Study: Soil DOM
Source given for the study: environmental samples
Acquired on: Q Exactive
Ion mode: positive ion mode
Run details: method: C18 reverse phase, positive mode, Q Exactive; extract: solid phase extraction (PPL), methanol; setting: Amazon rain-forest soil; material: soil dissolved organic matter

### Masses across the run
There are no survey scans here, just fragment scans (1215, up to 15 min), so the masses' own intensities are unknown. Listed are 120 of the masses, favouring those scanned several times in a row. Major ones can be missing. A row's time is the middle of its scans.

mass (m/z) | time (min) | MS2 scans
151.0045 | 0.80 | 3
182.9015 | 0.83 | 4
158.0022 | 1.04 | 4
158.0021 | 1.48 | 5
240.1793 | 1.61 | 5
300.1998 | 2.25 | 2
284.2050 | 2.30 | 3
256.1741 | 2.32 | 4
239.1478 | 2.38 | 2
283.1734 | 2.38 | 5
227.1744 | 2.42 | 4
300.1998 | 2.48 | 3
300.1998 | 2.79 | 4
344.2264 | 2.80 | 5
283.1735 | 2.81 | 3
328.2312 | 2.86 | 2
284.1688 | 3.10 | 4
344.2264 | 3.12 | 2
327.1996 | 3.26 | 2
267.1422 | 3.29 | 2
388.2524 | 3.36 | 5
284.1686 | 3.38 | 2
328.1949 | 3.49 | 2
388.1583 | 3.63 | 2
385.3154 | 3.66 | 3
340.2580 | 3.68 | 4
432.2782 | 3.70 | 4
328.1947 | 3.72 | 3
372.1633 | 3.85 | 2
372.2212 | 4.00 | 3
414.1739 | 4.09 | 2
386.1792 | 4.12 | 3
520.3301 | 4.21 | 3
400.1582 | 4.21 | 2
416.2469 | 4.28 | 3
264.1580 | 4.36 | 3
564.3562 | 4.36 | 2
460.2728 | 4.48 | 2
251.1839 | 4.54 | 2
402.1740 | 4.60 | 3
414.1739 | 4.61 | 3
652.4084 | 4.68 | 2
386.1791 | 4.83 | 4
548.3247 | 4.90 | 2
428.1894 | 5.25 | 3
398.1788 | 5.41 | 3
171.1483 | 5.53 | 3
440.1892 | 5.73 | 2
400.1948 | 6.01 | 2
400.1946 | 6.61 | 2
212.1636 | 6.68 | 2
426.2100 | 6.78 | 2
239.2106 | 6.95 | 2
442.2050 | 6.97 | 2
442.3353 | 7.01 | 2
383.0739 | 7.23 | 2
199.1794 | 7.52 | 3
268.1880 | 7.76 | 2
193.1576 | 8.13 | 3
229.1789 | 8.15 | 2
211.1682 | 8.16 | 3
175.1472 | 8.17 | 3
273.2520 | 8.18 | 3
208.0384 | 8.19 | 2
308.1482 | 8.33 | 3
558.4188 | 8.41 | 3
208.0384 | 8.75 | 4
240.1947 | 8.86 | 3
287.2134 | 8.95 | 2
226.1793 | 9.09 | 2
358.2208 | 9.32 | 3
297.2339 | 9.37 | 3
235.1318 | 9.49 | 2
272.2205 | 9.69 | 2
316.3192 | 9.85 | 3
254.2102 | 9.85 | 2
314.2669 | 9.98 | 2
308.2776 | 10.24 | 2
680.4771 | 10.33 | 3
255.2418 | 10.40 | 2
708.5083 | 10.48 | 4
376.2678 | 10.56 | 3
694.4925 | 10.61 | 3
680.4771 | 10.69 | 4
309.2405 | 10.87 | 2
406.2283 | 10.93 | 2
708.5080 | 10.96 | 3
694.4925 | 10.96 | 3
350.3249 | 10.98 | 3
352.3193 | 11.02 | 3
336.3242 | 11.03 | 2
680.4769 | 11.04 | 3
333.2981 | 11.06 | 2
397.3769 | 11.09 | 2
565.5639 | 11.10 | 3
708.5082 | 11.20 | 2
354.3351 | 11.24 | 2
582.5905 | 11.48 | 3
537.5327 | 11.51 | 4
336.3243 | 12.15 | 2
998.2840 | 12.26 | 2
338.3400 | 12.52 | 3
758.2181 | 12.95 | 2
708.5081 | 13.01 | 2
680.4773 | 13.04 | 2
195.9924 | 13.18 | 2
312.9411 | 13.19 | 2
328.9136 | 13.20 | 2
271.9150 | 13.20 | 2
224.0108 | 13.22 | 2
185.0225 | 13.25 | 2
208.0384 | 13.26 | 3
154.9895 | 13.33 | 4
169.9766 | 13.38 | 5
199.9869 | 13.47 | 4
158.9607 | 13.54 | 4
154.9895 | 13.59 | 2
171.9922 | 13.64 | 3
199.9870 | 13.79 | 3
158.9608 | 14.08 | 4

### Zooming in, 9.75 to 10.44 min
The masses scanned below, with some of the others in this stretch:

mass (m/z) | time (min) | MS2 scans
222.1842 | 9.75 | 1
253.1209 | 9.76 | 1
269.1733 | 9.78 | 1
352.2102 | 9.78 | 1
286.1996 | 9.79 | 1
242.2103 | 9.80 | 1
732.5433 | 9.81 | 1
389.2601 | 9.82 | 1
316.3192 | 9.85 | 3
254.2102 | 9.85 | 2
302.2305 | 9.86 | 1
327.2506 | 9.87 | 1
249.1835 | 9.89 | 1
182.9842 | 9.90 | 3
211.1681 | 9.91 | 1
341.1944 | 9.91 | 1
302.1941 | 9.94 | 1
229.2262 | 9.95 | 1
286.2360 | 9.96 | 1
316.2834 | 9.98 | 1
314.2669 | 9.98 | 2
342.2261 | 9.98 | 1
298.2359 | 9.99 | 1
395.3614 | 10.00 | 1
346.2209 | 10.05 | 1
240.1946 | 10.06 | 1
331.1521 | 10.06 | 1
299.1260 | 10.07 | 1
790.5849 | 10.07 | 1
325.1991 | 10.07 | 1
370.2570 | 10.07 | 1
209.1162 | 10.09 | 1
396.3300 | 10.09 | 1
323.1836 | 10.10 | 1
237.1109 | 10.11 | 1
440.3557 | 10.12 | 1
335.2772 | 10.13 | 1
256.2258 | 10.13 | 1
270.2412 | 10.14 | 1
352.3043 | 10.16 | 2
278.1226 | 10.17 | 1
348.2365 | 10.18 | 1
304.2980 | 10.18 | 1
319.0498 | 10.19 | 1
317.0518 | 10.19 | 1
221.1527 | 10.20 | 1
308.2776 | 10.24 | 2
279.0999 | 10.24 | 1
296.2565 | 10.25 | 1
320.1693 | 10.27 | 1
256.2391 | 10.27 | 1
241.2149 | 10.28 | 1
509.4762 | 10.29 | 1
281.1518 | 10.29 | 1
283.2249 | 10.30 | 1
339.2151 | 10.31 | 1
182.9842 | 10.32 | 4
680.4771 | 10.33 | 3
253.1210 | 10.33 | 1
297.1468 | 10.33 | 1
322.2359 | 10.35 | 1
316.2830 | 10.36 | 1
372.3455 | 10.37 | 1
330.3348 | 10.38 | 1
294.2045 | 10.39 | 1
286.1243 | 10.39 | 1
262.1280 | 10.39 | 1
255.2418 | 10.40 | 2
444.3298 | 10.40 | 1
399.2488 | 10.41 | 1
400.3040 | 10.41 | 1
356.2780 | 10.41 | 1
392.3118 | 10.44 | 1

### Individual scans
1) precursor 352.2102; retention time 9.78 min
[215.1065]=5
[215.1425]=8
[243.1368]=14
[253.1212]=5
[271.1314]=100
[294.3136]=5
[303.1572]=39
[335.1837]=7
The ion is C19H30NO5+.
Assigned peaks: 335.1837 C19H27O5+ (NH3 lost) | 303.1572 C18H23O4+ | 271.1314 C17H19O3+ | 253.1212 C17H17O2+ | 243.1368 C16H19O2+ | 215.1425 C15H19O+ (C4H11NO4 lost)

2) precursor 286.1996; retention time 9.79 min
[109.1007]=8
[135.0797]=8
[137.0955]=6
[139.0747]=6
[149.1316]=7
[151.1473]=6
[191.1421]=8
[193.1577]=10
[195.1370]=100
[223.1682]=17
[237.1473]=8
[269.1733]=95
The ion is C15H28NO4+.
Assigned peaks: 269.1733 C15H25O4+ (NH3 lost) | 237.1473 C14H21O3+ | 223.1682 C14H23O2+ (CH5NO2 lost) | 195.1370 C12H19O2+ (C3H9NO2 lost) | 193.1577 C13H21O+ (C2H7NO3 lost) | 191.1421 C13H19O+ | 151.1473 C11H19+ (C4H9NO4 lost) | 149.1316 C11H17+ (C4H11NO4 lost) | 139.0747 C8H11O2+ (C7H17NO2 lost) | 137.0955 C9H13O+ (C6H15NO3 lost) | 135.0797 C9H11O+ | 109.1007 C8H13+ (C7H15NO4 lost)

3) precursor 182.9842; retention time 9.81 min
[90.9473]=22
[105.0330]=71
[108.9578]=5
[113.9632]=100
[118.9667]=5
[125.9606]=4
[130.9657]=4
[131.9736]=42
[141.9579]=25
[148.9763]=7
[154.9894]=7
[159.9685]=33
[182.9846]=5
Likely inorganic or metal-containing ion.

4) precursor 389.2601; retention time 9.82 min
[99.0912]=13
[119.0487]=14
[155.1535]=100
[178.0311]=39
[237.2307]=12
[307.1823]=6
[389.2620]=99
Best formula C23H36N2OS as [M+H]+; not identified further.
Assigned peaks: 389.2620 precursor | 307.1823 C17H27N2OS+ (C6H10 lost) | 237.2307 C15H29N2+ (C8H8OS lost) | 178.0311 C9H8NOS+ | 155.1535 C9H19N2+ | 119.0487 C8H7O+ | 99.0912 C5H11N2+

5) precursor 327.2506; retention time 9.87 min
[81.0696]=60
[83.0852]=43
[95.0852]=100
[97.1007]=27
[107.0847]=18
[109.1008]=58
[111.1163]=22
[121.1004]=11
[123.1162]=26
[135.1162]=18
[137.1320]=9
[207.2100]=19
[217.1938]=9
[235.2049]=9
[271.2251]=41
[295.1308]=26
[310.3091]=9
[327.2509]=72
The ion is C19H35O4+.
Assigned peaks: 327.2509 precursor | 271.2251 C16H31O3+ (C3H4O lost) | 235.2049 C16H27O+ (C3H8O3 lost) | 217.1938 C16H25+ | 207.2100 C15H27+ (C4H8O4 lost) | 137.1320 C10H17+ (C9H18O4 lost) | 135.1162 C10H15+ (C9H20O4 lost) | 123.1162 C9H15+ | 121.1004 C9H13+ | 111.1163 C8H15+ | 109.1008 C8H13+ | 107.0847 C8H11+ | 97.1007 C7H13+ | 95.0852 C7H11+ | 83.0852 C6H11+ | 81.0696 C6H9+

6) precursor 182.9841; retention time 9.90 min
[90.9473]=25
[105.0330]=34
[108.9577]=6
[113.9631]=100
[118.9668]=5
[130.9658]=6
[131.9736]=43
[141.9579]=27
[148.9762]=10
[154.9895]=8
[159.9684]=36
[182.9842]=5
Likely inorganic or metal-containing ion.

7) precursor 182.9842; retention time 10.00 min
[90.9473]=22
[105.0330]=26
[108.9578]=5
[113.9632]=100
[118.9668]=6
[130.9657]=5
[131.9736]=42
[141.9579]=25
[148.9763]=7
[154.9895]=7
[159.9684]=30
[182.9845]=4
Probably not a sample metabolite as such: iron adduct ion, FeC5H7N2O2+.

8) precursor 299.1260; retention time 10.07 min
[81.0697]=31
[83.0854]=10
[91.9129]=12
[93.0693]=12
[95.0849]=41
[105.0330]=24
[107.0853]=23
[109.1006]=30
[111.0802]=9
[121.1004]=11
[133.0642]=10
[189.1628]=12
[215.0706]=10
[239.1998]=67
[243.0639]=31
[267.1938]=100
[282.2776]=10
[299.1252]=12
The ion is C18H19O4+. This scan alone may not settle the call.
Assigned peaks: 299.1252 precursor | 243.0639 C14H11O4+ (C4H8 lost) | 133.0642 C9H9O+ (C9H10O3 lost) | 121.1004 C9H13+ (C9H6O4 lost) | 111.0802 C7H11O+ (C11H8O3 lost) | 109.1006 C8H13+ (C10H6O4 lost) | 107.0853 C8H11+ (C10H8O4 lost) | 105.0330 C7H5O+ (C11H14O3 lost) | 95.0849 C7H11+ | 93.0693 C7H9+ | 83.0854 C6H11+ | 81.0697 C6H9+

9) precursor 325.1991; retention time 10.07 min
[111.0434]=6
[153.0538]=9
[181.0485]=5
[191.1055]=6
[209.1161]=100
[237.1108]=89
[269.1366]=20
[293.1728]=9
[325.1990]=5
Ion C18H29O5+, likely [M+H]+ of C18H28O5; structure open.
Assigned peaks: 325.1990 precursor | 293.1728 C17H25O4+ (CH4O lost) | 269.1366 C14H21O5+ (C4H8 lost) | 237.1108 C13H17O4+ (C5H12O lost) | 209.1161 C12H17O3+ (C6H12O2 lost) | 191.1055 C12H15O2+ (C6H14O3 lost) | 181.0485 C9H9O4+ (C9H20O lost) | 153.0538 C8H9O3+ (C10H20O2 lost) | 111.0434 C6H7O2+

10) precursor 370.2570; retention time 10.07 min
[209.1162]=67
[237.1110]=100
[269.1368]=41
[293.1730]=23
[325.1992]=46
Best ion formula, uncertain: C20H36NO5+.
Assigned peaks: 325.1992 C18H29O5+ (C2H7N lost) | 293.1730 C17H25O4+ | 269.1368 C14H21O5+ (C6H15N lost) | 209.1162 C12H17O3+ (C8H19NO2 lost)

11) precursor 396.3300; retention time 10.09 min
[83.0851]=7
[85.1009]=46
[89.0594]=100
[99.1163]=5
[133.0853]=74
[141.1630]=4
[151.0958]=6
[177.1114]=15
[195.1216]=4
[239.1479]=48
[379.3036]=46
Tentatively 2-[2-[2-[2-(2-decoxyethoxy)ethoxy]ethoxy]ethoxy]ethanol, CCCCCCCCCCOCCOCCOCCOCCOCCO or a related isomer (C20H42O6, [M+NH4]+). Likely class: Organooxygen compounds.
Assigned peaks: 379.3036 C20H43O6+ (NH3 lost) | 239.1479 C10H23O6+ (C10H23N lost) | 195.1216 C8H19O5+ | 177.1114 C8H17O4+ | 151.0958 C6H15O4+ | 141.1630 C10H21+ | 133.0853 C6H13O3+ | 99.1163 C7H15+ | 89.0594 C4H9O2+ | 85.1009 C6H13+ | 83.0851 C6H11+

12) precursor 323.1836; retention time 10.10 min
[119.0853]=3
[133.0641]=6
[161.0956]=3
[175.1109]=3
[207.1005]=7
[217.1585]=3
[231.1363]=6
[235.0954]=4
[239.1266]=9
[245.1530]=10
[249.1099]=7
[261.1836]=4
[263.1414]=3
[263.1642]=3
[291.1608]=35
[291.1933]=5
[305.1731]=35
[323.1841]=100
Ion C18H27O5+, likely [M+H]+ of C18H26O5; structure open.
Assigned peaks: 323.1841 precursor | 305.1731 C18H25O4+ (H2O lost) | 261.1836 C17H25O2+ (CH2O3 lost) | 245.1530 C16H21O2+ (C2H6O3 lost) | 239.1266 C13H19O4+ (C5H8O lost) | 235.0954 C13H15O4+ (C5H12O lost) | 231.1363 C15H19O2+ (C3H8O3 lost) | 217.1585 C15H21O+ (C3H6O4 lost) | 207.1005 C12H15O3+ (C6H12O2 lost) | 175.1109 C12H15O+ (C6H12O4 lost) | 161.0956 C11H13O+ (C7H14O4 lost) | 133.0641 C9H9O+ (C9H18O4 lost) | 119.0853 C9H11+

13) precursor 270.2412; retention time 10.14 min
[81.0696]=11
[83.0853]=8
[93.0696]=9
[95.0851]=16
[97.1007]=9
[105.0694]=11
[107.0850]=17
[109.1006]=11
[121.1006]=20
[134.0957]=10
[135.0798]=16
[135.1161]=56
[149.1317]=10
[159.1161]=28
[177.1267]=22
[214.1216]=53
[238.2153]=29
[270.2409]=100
Ion C16H32NO2+, likely [M+H]+ of C16H31NO2; structure open. This scan alone may not settle the call.
Assigned peaks: 270.2409 precursor | 238.2153 C15H28NO+ (CH4O lost) | 135.1161 C10H15+ | 135.0798 C9H11O+ | 134.0957 C9H12N+ | 121.1006 C9H13+ | 109.1006 C8H13+ (C8H19NO2 lost) | 107.0850 C8H11+ | 105.0694 C8H9+ | 97.1007 C7H13+ (C9H19NO2 lost) | 95.0851 C7H11+ (C9H21NO2 lost) | 93.0696 C7H9+ | 83.0853 C6H11+ (C10H21NO2 lost) | 81.0696 C6H9+ (C10H23NO2 lost)

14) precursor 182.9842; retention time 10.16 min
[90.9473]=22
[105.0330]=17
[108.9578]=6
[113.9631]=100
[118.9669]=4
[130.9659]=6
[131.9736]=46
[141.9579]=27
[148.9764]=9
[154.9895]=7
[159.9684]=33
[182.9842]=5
Likely inorganic or metal-containing ion.

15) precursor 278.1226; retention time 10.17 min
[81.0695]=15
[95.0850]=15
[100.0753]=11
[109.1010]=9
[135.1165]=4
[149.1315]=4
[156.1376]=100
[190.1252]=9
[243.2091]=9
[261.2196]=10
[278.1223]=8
Tentative formulas, best first: C12H24NO2S2+ 0.63; C11H20NO7+ 0.12. The first would be C12H23NO2S2 as [M+H]+. If C12H24NO2S2+: peaks explained: 190.1252 C9H20NOS+, 156.1376 C9H18NO+, 149.1315 C11H17+, 135.1165 C10H15+, 109.1010 C8H13+, 100.0753 C5H10NO+, 95.0850 C7H11+, 81.0695 C6H9+.

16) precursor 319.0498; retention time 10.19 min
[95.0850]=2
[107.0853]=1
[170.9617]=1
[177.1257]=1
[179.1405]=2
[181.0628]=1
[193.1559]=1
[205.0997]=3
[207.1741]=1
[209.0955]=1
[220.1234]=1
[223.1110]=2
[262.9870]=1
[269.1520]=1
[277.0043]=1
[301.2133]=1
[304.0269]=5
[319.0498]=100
Precursor loses C3H6 to 277.0043, C4H8 to 262.9870. By mass alone: 107.0853 C8H11+, 95.0850 C7H11+.

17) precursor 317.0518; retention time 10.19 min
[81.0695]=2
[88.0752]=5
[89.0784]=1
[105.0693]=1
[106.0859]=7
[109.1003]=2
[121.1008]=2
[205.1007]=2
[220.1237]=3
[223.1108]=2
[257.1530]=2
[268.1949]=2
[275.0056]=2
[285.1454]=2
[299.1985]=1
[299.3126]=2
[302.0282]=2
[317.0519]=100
Precursor loses C3H6 to 275.0056. By mass alone: 109.1003 C8H13+, 106.0859 C4H12NO2+, 105.0693 C8H9+, 88.0752 C4H10NO+, 81.0695 C6H9+.

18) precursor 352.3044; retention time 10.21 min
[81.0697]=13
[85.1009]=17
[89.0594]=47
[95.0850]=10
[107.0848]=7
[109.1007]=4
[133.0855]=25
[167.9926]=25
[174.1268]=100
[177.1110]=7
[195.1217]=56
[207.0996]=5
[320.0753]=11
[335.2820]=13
By mass alone: 133.0855 C6H13O3+, 107.0848 C8H11+, 95.0850 C7H11+, 89.0594 C4H9O2+, 85.1009 C6H13+, 81.0697 C6H9+. Possible markers: 133.0855 (polyethylene glycol unit), 89.0594 (polyethylene glycol unit).

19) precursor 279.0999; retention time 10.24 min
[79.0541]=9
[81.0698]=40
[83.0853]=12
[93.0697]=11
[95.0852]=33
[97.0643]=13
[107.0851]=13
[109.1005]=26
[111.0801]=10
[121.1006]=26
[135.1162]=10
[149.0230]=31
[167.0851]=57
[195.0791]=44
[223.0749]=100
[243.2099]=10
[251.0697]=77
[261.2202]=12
Ion C18H15O3+, likely [M+H]+ of C18H14O3; structure open.
Structure candidates, most likely first: 2-ethoxy-3-phenylnaphthalene-1,4-dione, CCOC1=C(c2ccccc2)C(=O)c2ccccc2C1=O as [M+H]+ (49%) | 2-ethoxy-6-phenylnaphthalene-1,4-dione, CCOC1=CC(=O)c2cc(-c3ccccc3)ccc2C1=O as [M+H]+ (7%) | ethyl 2-[3-(2-hydroxyphenyl)prop-2-enoyl]benzoate, CCOC(=O)c1ccccc1C(=O)C=Cc1ccccc1O as [M+H-H2O]+ (4%) | CCOC1=C(c2ccccc2)C(=O)C(=O)c2ccccc21 as [M+H]+ (in silico) (3%) | other (37%)
Assigned peaks: 251.0697 C16H11O3+ (C2H4 lost) | 223.0749 C15H11O2+ (C3H4O lost) | 195.0791 C14H11O+ (C4H4O2 lost) | 167.0851 C13H11+ (C5H4O3 lost) | 149.0230 C8H5O3+ (C10H10 lost) | 97.0643 C6H9O+ (C12H6O2 lost) | 93.0697 C7H9+ (C11H6O3 lost) | 81.0698 C6H9+ (C12H6O3 lost) | 79.0541 C6H7+

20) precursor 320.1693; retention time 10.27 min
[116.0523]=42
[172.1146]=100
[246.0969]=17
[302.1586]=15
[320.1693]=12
Best ion formula, uncertain: C15H30NO2S2+.
Structure candidates for C15H29NO2S2 [M+H]+, most likely first: butyl 2-(dibutylcarbamothioylsulfanyl)acetate, CCCCOC(=O)CSC(=S)N(CCCC)CCCC (12%) | other (88%)
Assigned peaks: 320.1693 precursor | 302.1586 C15H28NOS2+ (H2O lost) | 246.0969 C11H20NOS2+ (C4H10O lost) | 172.1146 C9H18NS+ (C6H12O2S lost) | 116.0523 C5H10NS+

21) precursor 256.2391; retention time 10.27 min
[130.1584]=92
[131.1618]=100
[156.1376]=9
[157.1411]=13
By mass alone: 156.1376 C9H18NO+, 130.1584 C8H20N+.

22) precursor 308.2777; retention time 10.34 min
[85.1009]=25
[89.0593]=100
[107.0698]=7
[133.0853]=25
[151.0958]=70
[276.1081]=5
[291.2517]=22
Tentatively 2-[2-(2-decoxyethoxy)ethoxy]ethanol, CCCCCCCCCCOCCOCCOCCO or a related isomer (C16H34O4, [M+NH4]+). Likely class: Organooxygen compounds.
Assigned peaks: 291.2517 C16H35O4+ (NH3 lost) | 151.0958 C6H15O4+ (C10H23N lost) | 107.0698 C4H11O3+ | 85.1009 C6H13+

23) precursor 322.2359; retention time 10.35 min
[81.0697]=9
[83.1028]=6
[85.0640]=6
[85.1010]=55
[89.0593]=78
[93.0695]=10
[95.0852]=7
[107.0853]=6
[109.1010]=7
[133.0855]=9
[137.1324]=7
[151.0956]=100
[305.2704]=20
Best ion formula, uncertain: C19H32NO3+.
Assigned peaks: 137.1324 C10H17+ (C9H15NO3 lost) | 109.1010 C8H13+ | 107.0853 C8H11+ | 95.0852 C7H11+ | 93.0695 C7H9+ | 85.1010 C6H13+ | 85.0640 C5H9O+ | 81.0697 C6H9+

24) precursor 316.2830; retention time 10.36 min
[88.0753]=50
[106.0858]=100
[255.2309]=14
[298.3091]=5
[M+H]+ of C18H37NO3; probably N,N-bis(2-hydroxyethyl)tetradecanamide, CCCCCCCCCCCCCC(=O)N(CCO)CCO or a near isomer. Likely class: Fatty Acyls.
Assigned peaks: 255.2309 C16H31O2+ (C2H7NO lost) | 106.0858 C4H12NO2+ | 88.0753 C4H10NO+

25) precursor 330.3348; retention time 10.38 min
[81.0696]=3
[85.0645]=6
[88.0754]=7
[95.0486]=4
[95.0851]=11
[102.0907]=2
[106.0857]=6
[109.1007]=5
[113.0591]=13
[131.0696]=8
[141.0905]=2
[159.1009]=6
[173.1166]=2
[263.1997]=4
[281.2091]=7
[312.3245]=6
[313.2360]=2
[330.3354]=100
The ion is C20H44NO2+.

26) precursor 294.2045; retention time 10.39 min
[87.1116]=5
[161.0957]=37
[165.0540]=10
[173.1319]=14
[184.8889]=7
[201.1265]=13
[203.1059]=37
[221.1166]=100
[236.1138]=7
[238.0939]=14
Ion C17H28NO3+, likely [M+NH4]+ of C17H24O3; structure open. Likely class: Benzene and substituted derivatives.
Assigned peaks: 221.1166 C13H17O3+ (C4H11N lost) | 201.1265 C14H17O+ | 173.1319 C13H17+ (C4H11NO3 lost) | 165.0540 C9H9O3+ (C8H19N lost) | 161.0957 C11H13O+ (C6H15NO2 lost)

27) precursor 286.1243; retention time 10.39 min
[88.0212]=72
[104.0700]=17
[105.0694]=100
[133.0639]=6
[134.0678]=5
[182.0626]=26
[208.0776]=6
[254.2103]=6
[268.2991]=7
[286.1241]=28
Ion C17H20NOS+, likely [M+H]+ of C17H19NOS; structure open. Likely class: Benzene and substituted derivatives.
Structure candidates for C17H19NOS [M+H]+, most likely first: CC(c1ccccc1)c1ccc(OC(=S)N(C)C)cc1 (in silico) (10%) | other (90%)
Assigned peaks: 286.1241 precursor | 208.0776 C11H14NOS+ (C6H6 lost) | 182.0626 C9H12NOS+ (C8H8 lost) | 133.0639 C9H9O+ (C8H11NS lost) | 105.0694 C8H9+ (C9H11NOS lost) | 88.0212 C3H6NS+ (C14H14O lost)

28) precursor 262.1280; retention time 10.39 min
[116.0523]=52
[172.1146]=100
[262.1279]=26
Best ion formula, uncertain: C12H24NOS2+.
Structure candidates for C12H23NOS2 [M+H]+, most likely first: CCCCN(CCCC)C(=S)SCC(C)=O (in silico) (14%) | other (86%)
Assigned peaks: 262.1279 precursor | 172.1146 C9H18NS+ (C3H6OS lost) | 116.0523 C5H10NS+ (C7H14OS lost)

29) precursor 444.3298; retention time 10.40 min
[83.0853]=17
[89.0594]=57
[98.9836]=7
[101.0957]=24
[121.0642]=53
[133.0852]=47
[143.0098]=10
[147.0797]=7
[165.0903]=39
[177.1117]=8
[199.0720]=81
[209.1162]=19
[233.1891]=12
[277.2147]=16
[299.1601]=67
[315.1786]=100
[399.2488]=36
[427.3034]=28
Tentatively CC(C)(C)CC(C)(C)c1ccc(OCCOCCOCCOCCOCCO)cc1 or a related isomer (C24H42O6, [M+NH4]+). Likely class: Benzene and substituted derivatives.
Structure candidates for C24H42O6 [M+NH4]+, most likely first: CC(C)(C)CC(C)(C)c1ccc(OCCOCCOCCOCCOCCO)cc1 (35%) | other (65%)
Assigned peaks: 427.3034 C24H43O6+ (NH3 lost) | 315.1786 C16H27O6+ (C8H19N lost) | 233.1891 C16H25O+ | 209.1162 C12H17O3+ | 165.0903 C10H13O2+ | 147.0797 C10H11O+ | 121.0642 C8H9O+ | 101.0957 C6H13O+ | 83.0853 C6H11+

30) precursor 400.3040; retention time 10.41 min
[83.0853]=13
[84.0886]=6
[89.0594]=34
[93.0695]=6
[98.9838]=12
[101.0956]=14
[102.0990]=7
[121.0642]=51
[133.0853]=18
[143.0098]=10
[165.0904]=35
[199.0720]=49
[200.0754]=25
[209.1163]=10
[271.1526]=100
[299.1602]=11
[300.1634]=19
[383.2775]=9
Tentatively Triton X-45(n=4), CC(C)(C)CC(C)(C)c1ccc(OCCOCCOCCOCCO)cc1 or a related isomer (C22H38O5, [M+NH4]+).
Structure candidates for C22H38O5 [M+NH4]+, most likely first: Triton X-45(n=4), CC(C)(C)CC(C)(C)c1ccc(OCCOCCOCCOCCO)cc1 (35%) | other (65%)
Assigned peaks: 383.2775 C22H39O5+ (NH3 lost) | 271.1526 C14H23O5+ (C8H19N lost) | 209.1163 C12H17O3+ | 165.0904 C10H13O2+ | 121.0642 C8H9O+ | 101.0956 C6H13O+ | 93.0695 C7H9+ | 83.0853 C6H11+

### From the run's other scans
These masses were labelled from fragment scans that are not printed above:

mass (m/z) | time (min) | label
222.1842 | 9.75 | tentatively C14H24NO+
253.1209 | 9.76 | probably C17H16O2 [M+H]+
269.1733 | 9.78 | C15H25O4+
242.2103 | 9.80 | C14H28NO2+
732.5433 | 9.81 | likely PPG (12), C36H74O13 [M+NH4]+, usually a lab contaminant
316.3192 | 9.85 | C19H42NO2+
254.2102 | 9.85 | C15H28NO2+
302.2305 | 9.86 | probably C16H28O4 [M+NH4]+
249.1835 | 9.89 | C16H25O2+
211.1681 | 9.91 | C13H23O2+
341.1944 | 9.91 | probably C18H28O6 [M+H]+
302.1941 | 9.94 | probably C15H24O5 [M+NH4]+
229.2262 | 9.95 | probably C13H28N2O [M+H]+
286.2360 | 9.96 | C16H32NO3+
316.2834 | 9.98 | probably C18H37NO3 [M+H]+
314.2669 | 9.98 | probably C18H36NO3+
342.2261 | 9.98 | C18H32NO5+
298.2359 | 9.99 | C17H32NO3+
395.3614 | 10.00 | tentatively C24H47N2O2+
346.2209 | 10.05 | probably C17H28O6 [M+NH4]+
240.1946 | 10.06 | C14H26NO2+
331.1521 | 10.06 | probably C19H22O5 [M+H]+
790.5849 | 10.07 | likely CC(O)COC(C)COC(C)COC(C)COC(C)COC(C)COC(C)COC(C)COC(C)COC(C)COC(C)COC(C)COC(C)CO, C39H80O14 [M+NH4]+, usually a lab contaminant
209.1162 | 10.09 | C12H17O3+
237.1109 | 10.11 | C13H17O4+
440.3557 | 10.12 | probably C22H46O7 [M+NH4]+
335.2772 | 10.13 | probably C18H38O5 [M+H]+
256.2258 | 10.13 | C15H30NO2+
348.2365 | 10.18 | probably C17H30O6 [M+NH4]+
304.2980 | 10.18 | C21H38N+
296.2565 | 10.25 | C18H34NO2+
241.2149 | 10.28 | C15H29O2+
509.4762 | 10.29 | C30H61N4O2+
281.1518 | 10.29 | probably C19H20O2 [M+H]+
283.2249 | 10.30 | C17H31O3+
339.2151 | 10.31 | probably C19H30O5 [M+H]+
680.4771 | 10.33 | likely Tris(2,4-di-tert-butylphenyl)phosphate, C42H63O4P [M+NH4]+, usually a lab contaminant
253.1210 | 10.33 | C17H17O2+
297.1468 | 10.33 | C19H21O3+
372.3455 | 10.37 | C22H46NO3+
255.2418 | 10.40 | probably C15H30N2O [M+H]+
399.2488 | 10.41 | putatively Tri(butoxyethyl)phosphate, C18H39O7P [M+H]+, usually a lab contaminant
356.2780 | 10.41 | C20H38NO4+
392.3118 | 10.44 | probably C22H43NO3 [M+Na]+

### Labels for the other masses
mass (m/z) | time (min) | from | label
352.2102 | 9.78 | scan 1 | C19H30NO5+
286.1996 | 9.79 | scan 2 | C15H28NO4+
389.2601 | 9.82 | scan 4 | probably C23H36N2OS [M+H]+
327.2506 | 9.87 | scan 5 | C19H35O4+
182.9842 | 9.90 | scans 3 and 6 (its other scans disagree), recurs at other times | probably an inorganic or metal-containing ion (perhaps background, or a peak's tail)
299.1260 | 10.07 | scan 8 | probably C18H19O4+
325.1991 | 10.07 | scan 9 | probably C18H28O5 [M+H]+
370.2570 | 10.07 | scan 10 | tentatively C20H36NO5+
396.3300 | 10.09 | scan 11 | tentatively 2-[2-[2-[2-(2-decoxyethoxy)ethoxy]ethoxy]ethoxy]ethanol or an isomer, C20H42O6 [M+NH4]+, usually a lab contaminant
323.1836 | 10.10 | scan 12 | probably C18H26O5 [M+H]+
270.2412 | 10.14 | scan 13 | probably C16H31NO2 [M+H]+
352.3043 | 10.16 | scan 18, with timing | probably [M+NH4]+ of the molecule that gives 335.2772 (C18H38O5)
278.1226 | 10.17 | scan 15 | unknown
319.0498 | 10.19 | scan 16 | unknown
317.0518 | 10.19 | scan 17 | unknown
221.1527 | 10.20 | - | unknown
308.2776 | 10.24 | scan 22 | tentatively 2-[2-(2-decoxyethoxy)ethoxy]ethanol or an isomer, C16H34O4 [M+NH4]+, usually a lab contaminant
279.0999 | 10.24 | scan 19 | probably C18H14O3 [M+H]+
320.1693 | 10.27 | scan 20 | tentatively C15H30NO2S2+
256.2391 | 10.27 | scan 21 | unknown
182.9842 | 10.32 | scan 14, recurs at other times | probably an inorganic or metal-containing ion (perhaps background, or a peak's tail)
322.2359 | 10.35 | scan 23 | tentatively C19H32NO3+
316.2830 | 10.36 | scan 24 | likely N,N-bis(2-hydroxyethyl)tetradecanamide or an isomer, C18H37NO3 [M+H]+, usually a lab contaminant
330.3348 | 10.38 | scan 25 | probably C20H44NO2+
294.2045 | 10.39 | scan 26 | probably C17H24O3 [M+NH4]+
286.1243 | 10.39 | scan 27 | probably C17H19NOS [M+H]+
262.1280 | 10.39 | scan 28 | tentatively C12H24NOS2+
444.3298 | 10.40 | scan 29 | tentatively CC(C)(C)CC(C)(C)c1ccc(OCCOCCOCCOCCOCCO)cc1 or an isomer, C24H42O6 [M+NH4]+, usually a lab contaminant
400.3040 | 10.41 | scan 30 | tentatively Triton X-45(n=4) or an isomer, C22H38O5 [M+NH4]+, usually a lab contaminant

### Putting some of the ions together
- At 10.13 min, 2 masses probably come from one molecule, C18H38O5: 335.2772 [M+H]+ and 352.3043 [M+NH4]+.